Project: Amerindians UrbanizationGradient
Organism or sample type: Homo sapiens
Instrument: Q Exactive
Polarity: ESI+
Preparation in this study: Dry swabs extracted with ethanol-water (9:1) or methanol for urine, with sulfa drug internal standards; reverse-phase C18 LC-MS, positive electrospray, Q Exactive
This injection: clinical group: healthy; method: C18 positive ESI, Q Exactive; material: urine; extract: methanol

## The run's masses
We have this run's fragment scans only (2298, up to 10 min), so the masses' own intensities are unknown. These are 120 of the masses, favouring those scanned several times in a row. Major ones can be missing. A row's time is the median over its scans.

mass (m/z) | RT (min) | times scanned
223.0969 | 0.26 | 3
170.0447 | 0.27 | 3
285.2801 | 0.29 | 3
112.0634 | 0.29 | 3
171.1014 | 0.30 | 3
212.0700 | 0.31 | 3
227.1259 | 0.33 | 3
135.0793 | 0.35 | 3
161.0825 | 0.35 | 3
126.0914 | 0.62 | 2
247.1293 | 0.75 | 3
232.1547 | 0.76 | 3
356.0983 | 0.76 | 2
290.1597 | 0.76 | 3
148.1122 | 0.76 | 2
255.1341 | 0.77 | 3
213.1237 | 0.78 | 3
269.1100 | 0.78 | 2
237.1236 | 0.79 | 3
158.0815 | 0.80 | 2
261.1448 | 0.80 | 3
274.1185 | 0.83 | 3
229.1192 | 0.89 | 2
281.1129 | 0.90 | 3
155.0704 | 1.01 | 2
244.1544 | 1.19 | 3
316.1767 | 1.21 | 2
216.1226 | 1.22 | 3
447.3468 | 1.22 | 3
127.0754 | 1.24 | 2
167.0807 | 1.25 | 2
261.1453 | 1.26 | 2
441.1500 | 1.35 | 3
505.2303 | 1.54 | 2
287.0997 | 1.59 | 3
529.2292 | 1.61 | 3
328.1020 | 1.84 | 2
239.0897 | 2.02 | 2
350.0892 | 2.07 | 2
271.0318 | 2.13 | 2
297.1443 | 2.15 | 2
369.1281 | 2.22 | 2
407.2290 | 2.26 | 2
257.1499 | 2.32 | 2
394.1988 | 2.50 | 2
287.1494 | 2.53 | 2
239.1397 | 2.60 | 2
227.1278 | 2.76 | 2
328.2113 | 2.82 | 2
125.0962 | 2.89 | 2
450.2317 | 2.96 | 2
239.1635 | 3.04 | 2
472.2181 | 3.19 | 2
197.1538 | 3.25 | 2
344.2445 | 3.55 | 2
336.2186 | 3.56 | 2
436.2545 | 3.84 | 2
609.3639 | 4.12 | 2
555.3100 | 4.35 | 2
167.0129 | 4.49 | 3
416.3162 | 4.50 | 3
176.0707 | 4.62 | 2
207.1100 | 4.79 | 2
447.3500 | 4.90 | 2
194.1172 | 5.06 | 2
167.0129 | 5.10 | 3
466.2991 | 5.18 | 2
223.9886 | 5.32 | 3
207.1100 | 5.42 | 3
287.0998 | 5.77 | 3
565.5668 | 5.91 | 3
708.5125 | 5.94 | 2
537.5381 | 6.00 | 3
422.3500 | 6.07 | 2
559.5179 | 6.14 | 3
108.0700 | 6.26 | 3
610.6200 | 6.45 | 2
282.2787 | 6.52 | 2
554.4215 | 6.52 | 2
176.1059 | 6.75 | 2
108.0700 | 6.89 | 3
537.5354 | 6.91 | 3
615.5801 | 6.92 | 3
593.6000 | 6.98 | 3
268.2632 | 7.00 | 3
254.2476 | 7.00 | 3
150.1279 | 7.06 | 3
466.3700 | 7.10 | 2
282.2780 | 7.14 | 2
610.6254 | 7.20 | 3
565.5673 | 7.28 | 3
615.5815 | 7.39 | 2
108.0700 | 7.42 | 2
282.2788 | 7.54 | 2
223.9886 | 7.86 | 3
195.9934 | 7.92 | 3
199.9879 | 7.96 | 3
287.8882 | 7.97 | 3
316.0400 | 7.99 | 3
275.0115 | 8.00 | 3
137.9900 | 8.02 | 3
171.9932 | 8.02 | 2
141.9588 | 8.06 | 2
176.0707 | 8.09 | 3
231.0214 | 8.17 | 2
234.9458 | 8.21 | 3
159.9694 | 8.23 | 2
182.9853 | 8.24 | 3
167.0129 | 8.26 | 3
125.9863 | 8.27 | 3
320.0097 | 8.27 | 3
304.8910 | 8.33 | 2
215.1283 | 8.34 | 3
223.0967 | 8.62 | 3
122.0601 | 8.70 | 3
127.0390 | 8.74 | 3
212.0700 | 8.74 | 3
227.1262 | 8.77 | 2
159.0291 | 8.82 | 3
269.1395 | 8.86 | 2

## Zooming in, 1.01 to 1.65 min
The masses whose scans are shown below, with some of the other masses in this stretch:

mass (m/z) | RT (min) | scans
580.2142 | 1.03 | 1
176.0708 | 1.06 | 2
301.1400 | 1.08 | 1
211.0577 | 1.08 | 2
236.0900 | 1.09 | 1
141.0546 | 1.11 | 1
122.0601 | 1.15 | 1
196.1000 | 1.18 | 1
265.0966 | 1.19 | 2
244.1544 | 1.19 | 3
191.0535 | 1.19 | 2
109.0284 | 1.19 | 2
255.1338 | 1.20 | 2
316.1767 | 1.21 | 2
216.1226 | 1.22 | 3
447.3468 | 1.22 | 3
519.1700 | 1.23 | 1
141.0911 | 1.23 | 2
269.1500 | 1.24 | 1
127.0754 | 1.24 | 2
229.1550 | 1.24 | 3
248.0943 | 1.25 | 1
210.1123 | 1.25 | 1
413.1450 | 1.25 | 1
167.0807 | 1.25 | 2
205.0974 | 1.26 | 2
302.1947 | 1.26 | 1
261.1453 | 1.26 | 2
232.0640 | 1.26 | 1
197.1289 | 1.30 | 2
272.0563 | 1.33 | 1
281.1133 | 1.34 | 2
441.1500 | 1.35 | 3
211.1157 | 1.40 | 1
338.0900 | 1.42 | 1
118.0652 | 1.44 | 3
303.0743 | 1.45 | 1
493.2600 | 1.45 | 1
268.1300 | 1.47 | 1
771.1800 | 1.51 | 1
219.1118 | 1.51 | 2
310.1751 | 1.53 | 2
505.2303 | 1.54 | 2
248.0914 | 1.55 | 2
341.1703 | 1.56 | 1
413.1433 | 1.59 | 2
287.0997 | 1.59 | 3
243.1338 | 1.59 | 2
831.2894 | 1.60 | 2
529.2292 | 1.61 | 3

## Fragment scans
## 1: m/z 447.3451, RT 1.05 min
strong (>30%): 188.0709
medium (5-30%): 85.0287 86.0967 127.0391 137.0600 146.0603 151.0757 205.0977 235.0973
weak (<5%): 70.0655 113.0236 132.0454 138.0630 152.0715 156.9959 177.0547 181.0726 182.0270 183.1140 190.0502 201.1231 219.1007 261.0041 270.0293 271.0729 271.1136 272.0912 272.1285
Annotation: Tentative composition C28H47O4+. A better scan would help confirm this. Some main peaks are unassigned, so the spectrum may be mixed.

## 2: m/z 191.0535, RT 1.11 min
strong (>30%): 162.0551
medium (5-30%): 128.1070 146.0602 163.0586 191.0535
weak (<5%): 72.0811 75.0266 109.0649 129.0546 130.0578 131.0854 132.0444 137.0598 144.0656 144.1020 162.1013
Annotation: C10H8NO3+; most likely C10H7NO3 as [M+H]+. No structure assigned. The selected precursor is its M+1 isotope peak. Confidence 0.91.

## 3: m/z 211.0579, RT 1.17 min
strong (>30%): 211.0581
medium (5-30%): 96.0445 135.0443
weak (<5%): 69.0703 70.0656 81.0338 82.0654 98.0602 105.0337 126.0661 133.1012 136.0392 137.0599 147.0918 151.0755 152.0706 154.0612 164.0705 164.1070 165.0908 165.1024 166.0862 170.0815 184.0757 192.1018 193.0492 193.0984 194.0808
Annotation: Fragments with one fitting formula: 154.0612 C6H8N3O2+, 81.0338 C5H5O+, 69.0703 C5H9+. No formula scored well. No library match.

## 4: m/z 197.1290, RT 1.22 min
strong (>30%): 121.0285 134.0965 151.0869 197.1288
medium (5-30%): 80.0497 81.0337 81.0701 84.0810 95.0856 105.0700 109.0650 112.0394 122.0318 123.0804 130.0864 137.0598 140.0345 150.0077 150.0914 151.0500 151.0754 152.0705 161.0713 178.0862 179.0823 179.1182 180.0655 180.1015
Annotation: Tentative composition C10H17N2O2+. Confidence 0.78.
Fragment ions: 197.1288 C10H17N2O2+ precursor; 180.1015 C10H14NO2+; 179.1182 C10H15N2O+; 152.0705 C8H10NO2+; 151.0869 C8H11N2O+; 151.0754 C9H11O2+; 150.0914 C9H12NO+; 137.0598 C8H9O2+; 134.0965 C9H12N+; 130.0864 C6H12NO2+; 123.0804 C8H11O+; 112.0394 C5H6NO2+; 109.0650 C7H9O+; 105.0700 C8H9+; 95.0856 C7H11+; 84.0810 C5H10N+; 81.0701 C6H9+; 81.0337 C5H5O+; 80.0497 C5H6N+

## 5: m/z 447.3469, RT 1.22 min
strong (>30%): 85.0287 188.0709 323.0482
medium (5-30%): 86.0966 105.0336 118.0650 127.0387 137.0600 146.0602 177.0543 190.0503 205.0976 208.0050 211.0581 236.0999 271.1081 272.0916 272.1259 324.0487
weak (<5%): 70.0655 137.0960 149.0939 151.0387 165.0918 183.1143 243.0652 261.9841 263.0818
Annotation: Fragments with one fitting formula: 118.0650 C8H8N+, 86.0966 C5H12N+, 85.0287 C4H5O2+. No formula scored well. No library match.

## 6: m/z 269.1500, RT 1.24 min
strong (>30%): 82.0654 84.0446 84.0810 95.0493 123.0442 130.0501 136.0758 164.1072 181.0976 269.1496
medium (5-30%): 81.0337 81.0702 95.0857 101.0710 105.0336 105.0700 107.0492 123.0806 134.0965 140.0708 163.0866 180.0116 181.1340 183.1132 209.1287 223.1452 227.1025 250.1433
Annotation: C13H21N2O4+; most likely C13H20N2O4 as [M+H]+. No structure assigned. Confidence 0.74.
Fragment ions: 269.1496 C13H21N2O4+ precursor; 227.1025 C10H15N2O4+; 223.1452 C12H19N2O2+; 209.1287 C11H17N2O2+; 183.1132 C9H15N2O2+; 181.1340 C10H17N2O+; 181.0976 C9H13N2O2+; 164.1072 C10H14NO+; 163.0866 C9H11N2O+; 140.0708 C7H10NO2+; 136.0758 C8H10NO+; 134.0965 C9H12N+; 130.0501 C5H8NO3+; 123.0806 C8H11O+; 123.0442 C7H7O2+; 107.0492 C7H7O+; 105.0700 C8H9+; 105.0336 C7H5O+; 101.0710 C4H9N2O+; 95.0857 C7H11+; 95.0493 C6H7O+; 84.0810 C5H10N+; 84.0446 C4H6NO+; 82.0654 C5H8N+; 81.0702 C6H9+; 81.0337 C5H5O+

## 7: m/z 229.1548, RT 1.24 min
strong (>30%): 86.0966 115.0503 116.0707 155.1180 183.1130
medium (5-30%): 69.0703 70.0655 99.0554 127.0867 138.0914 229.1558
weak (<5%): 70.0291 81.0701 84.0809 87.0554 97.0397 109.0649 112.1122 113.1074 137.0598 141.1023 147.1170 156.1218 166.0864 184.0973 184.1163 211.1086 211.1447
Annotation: C11H21N2O3+; most likely C11H20N2O3 as [M+H]+. No structure assigned. Confidence 0.90. Likely class: Carboxylic acids and derivatives.
Fragment ions: 229.1558 C11H21N2O3+ precursor; 211.1447 C11H19N2O2+; 183.1130 C9H15N2O2+; 155.1180 C8H15N2O+; 141.1023 C7H13N2O+; 138.0914 C8H12NO+; 137.0598 C8H9O2+; 127.0867 C6H11N2O+; 116.0707 C5H10NO2+; 115.0503 C4H7N2O2+; 112.1122 C7H14N+; 99.0554 C4H7N2O+; 86.0966 C5H12N+; 70.0655 C4H8N+; 70.0291 C3H4NO+; 69.0703 C5H9+

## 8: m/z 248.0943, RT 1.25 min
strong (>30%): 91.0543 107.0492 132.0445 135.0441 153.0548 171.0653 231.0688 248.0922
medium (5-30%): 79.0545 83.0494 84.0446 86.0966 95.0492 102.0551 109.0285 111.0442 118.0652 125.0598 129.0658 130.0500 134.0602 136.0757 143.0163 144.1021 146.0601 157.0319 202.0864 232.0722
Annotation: Composition C10H18NO4S+; not identified further. Confidence 0.97.
Fragment ions: 231.0688 C10H15O4S+; 171.0653 C8H11O4+; 157.0319 C7H9O2S+; 153.0548 C8H9O3+; 143.0163 C6H7O2S+; 135.0441 C8H7O2+; 125.0598 C7H9O2+; 111.0442 C6H7O2+; 109.0285 C6H5O2+; 107.0492 C7H7O+; 95.0492 C6H7O+; 91.0543 C7H7+; 83.0494 C5H7O+; 79.0545 C6H7+

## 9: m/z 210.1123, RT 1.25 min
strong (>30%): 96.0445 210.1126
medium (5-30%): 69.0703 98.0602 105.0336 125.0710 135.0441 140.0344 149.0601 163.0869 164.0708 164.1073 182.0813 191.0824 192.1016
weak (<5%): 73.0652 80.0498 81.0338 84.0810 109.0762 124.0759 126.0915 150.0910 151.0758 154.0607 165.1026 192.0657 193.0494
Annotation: Composition C11H16NO3+; not identified further. Confidence 0.99.
Fragment ions: 210.1126 C11H16NO3+ precursor; 192.1016 C11H14NO2+; 182.0813 C9H12NO3+; 164.1073 C10H14NO+; 164.0708 C9H10NO2+; 151.0758 C9H11O2+; 150.0910 C9H12NO+; 149.0601 C9H9O2+; 140.0344 C6H6NO3+; 135.0441 C8H7O2+; 126.0915 C7H12NO+; 124.0759 C7H10NO+; 105.0336 C7H5O+; 98.0602 C5H8NO+; 96.0445 C5H6NO+; 84.0810 C5H10N+; 81.0338 C5H5O+; 80.0498 C5H6N+; 73.0652 C4H9O+; 69.0703 C5H9+

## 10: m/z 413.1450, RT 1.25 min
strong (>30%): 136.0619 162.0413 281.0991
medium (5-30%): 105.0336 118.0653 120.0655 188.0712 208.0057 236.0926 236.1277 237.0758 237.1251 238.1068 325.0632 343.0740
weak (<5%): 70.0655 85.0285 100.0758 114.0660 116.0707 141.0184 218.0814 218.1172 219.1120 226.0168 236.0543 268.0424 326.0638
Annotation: Fragments with one fitting formula: 136.0619 C5H6N5+, 120.0655 C4H10NO3+, 118.0653 C8H8N+. No formula scored well. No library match.

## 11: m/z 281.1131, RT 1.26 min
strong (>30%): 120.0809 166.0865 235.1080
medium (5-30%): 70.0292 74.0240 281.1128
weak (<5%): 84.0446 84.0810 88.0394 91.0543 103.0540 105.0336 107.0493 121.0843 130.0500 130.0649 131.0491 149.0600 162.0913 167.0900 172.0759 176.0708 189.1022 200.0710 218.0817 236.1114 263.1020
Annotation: Tentatively beta-aspartyl-phenylalanine, NC(CC(=O)NC(Cc1ccccc1)C(=O)O)C(=O)O (C13H16N2O5, [M+H]+). Confidence 0.62.
Fragment ions: 281.1128 C13H17N2O5+ precursor; 235.1080 C12H15N2O3+; 166.0865 C9H12NO2+; 130.0500 C5H8NO3+; 120.0809 C8H10N+; 74.0240 C2H4NO2+; 70.0292 C3H4NO+
Ranked candidates for C13H16N2O5 [M+H]+: beta-aspartyl-phenylalanine, NC(CC(=O)NC(Cc1ccccc1)C(=O)O)C(=O)O, p=0.62; Asp-Phe, NC(CC(=O)O)C(=O)NC(Cc1ccccc1)C(=O)O, p=0.05; not listed, p=0.33

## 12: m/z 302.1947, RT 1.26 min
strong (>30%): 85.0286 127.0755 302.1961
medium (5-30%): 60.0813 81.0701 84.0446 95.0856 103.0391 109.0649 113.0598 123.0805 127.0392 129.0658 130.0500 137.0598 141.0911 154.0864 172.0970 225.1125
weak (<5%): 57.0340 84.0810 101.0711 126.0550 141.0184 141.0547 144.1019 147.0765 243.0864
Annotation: acylcarnitine; CAR 8:1;O; C15H27NO5; [M+H]+.
Fragment ions: 302.1961 C15H28NO5+ precursor; 225.1125 C12H17O4+; 172.0970 C8H14NO3+; 154.0864 C8H12NO2+; 144.1019 C7H14NO2+; 141.0911 C8H13O2+; 137.0598 C8H9O2+; 130.0500 C5H8NO3+; 127.0755 C7H11O2+; 127.0392 C6H7O3+; 123.0805 C8H11O+; 113.0598 C6H9O2+; 109.0649 C7H9O+; 103.0391 C4H7O3+; 95.0856 C7H11+; 85.0286 C4H5O2+; 84.0446 C4H6NO+; 81.0701 C6H9+; 60.0813 C3H10N+; 57.0340 C3H5O+

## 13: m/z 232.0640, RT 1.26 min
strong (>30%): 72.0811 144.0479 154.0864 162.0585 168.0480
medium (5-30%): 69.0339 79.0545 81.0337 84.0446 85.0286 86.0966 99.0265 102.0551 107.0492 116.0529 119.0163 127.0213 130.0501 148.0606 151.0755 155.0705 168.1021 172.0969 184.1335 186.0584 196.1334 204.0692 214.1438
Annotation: Composition C9H14NO4S+; not identified further. Confidence 0.99. Likely class: Carboxylic acids and derivatives.
Fragment ions: 204.0692 C8H14NO3S+; 186.0584 C8H12NO2S+; 172.0969 C8H14NO3+; 168.1021 C9H14NO2+; 168.0480 C8H10NOS+; 162.0585 C6H12NO2S+; 155.0705 C8H11O3+; 154.0864 C8H12NO2+; 151.0755 C9H11O2+; 148.0606 C5H10NO4+; 144.0479 C6H10NOS+; 130.0501 C5H8NO3+; 127.0213 C6H7OS+; 119.0163 C4H7O2S+; 116.0529 C5H10NS+; 107.0492 C7H7O+; 102.0551 C4H8NO2+; 99.0265 C5H7S+; 86.0966 C5H12N+; 85.0286 C4H5O2+; 84.0446 C4H6NO+; 81.0337 C5H5O+; 79.0545 C6H7+; 72.0811 C4H10N+; 69.0339 C4H5O+

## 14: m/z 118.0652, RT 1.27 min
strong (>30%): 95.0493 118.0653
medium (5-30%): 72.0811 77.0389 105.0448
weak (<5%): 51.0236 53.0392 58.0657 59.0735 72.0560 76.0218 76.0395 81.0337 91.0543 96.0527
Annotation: Tentative composition C8H8N+.

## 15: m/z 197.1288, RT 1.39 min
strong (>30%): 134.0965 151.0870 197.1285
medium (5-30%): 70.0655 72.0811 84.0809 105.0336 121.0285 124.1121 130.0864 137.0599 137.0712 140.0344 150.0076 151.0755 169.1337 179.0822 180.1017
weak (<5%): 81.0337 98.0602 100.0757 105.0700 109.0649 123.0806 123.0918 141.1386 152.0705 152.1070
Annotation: Tentative composition C10H17N2O2+. Confidence 0.90.
Fragment ions: 197.1285 C10H17N2O2+ precursor; 180.1017 C10H14NO2+; 169.1337 C9H17N2O+; 152.1070 C9H14NO+; 152.0705 C8H10NO2+; 151.0870 C8H11N2O+; 151.0755 C9H11O2+; 141.1386 C8H17N2+; 137.0712 C7H9N2O+; 137.0599 C8H9O2+; 134.0965 C9H12N+; 130.0864 C6H12NO2+; 124.1121 C8H14N+; 123.0918 C7H11N2+; 123.0806 C8H11O+; 109.0649 C7H9O+; 105.0700 C8H9+; 105.0336 C7H5O+; 100.0757 C5H10NO+; 98.0602 C5H8NO+; 84.0809 C5H10N+; 81.0337 C5H5O+; 72.0811 C4H10N+; 70.0655 C4H8N+

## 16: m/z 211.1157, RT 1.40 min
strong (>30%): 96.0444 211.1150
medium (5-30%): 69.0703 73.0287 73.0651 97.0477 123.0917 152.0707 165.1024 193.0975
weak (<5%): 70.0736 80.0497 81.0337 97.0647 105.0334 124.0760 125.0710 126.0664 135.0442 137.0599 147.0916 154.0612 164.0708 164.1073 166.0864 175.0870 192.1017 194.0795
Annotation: Tentative composition C11H16NO3+. The selected precursor is its M+1 isotope peak. Confidence 0.77.

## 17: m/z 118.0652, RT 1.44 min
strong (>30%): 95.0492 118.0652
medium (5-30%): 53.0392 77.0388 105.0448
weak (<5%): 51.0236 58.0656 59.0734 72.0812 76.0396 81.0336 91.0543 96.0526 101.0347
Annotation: Tentative composition C8H8N+.

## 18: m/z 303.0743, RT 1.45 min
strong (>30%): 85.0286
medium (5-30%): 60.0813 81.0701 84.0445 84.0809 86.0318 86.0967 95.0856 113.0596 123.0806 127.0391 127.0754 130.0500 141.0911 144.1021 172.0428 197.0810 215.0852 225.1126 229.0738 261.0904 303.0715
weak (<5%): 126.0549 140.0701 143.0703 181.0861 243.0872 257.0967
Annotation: [M+K]+ of C13H16N2O4, probably Phenylacetylglutamine, NC(=O)CCC(NC(=O)Cc1ccccc1)C(=O)O. Confidence 0.87. Likely class: Carboxylic acids and derivatives. This ion alone may not settle the call.
Fragment ions: 303.0715 C13H16KN2O4+ precursor; 229.0738 C11H14KN2O+; 197.0810 C10H13O4+; 181.0861 C10H13O3+; 144.1021 C7H14NO2+; 143.0703 C7H11O3+; 141.0911 C8H13O2+; 140.0701 C7H10NO2+; 130.0500 C5H8NO3+ (piece *C(CCC(N)=O)C(=O)O); 127.0754 C7H11O2+; 127.0391 C6H7O3+; 126.0549 C6H8NO2+; 123.0806 C8H11O+; 113.0596 C6H9O2+; 95.0856 C7H11+; 86.0967 C5H12N+; 85.0286 C4H5O2+; 84.0809 C5H10N+; 84.0445 C4H6NO+; 81.0701 C6H9+; 60.0813 C3H10N+

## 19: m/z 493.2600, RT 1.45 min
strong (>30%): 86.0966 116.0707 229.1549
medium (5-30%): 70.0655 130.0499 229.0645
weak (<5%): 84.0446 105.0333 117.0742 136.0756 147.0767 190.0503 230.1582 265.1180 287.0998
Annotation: Fragments with one fitting formula: 130.0499 C5H8NO3+, 116.0707 C5H10NO2+, 86.0966 C5H12N+, 70.0655 C4H8N+. No formula scored well. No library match.

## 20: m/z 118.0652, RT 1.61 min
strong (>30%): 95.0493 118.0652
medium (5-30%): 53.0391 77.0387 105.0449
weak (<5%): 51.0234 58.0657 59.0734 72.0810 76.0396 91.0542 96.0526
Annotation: Tentative composition C8H8N+.

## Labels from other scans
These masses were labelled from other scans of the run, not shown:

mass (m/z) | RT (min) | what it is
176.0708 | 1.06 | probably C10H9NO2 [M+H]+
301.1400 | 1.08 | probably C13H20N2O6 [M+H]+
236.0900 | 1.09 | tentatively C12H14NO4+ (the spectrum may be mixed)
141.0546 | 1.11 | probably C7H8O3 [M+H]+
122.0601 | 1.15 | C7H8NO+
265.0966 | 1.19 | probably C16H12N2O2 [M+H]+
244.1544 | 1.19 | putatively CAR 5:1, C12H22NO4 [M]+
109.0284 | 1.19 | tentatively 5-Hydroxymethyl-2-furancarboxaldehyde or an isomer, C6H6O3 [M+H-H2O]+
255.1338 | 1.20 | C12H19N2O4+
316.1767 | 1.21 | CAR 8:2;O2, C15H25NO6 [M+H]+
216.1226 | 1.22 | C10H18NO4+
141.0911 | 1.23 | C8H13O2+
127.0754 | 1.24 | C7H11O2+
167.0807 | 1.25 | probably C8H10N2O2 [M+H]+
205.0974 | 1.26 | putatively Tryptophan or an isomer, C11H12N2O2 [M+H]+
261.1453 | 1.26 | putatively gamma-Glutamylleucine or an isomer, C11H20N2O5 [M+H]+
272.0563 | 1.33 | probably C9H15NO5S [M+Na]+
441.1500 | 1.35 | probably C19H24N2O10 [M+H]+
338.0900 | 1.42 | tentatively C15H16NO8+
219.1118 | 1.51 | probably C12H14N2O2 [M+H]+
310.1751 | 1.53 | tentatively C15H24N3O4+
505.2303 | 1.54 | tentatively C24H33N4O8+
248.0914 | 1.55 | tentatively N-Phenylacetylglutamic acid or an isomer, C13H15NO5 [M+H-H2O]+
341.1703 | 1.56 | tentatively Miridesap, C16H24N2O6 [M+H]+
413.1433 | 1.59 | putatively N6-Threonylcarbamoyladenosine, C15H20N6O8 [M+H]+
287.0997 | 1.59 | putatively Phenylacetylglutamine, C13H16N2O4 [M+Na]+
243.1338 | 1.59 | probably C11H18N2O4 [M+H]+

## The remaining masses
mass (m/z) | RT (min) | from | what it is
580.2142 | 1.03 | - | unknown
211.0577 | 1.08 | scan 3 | unknown
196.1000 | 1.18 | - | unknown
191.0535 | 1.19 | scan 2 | perhaps an isotope peak of C10H8NO3+
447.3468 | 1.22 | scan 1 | tentatively C28H47O4+ (the spectrum may be mixed)
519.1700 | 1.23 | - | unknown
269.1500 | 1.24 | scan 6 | probably C13H20N2O4 [M+H]+
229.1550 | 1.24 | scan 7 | probably C11H20N2O3 [M+H]+
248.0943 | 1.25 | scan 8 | C10H18NO4S+
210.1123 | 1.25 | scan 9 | C11H16NO3+
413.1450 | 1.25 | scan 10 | unknown
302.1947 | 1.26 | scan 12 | CAR 8:1;O, C15H27NO5 [M+H]+
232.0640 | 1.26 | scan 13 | C9H14NO4S+
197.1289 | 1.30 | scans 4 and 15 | tentatively C10H17N2O2+
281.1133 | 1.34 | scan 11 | tentatively beta-aspartyl-phenylalanine, C13H16N2O5 [M+H]+
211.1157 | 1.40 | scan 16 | perhaps an isotope peak of C11H16NO3+
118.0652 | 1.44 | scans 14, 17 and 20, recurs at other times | tentatively C8H8N+ (perhaps background, or a peak's tail)
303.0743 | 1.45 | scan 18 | likely Phenylacetylglutamine, C13H16N2O4 [M+K]+
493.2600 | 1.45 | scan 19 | unknown
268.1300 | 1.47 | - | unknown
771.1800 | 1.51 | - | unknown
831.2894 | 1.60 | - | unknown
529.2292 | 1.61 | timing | probably [2M+H]+ of the molecule that gives 287.0997 (putatively Phenylacetylglutamine)

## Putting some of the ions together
- At 1.59 min, 2 masses probably come from one molecule, putatively Phenylacetylglutamine (C13H16N2O4): 287.0997 [M+Na]+ and 529.2292 [2M+H]+.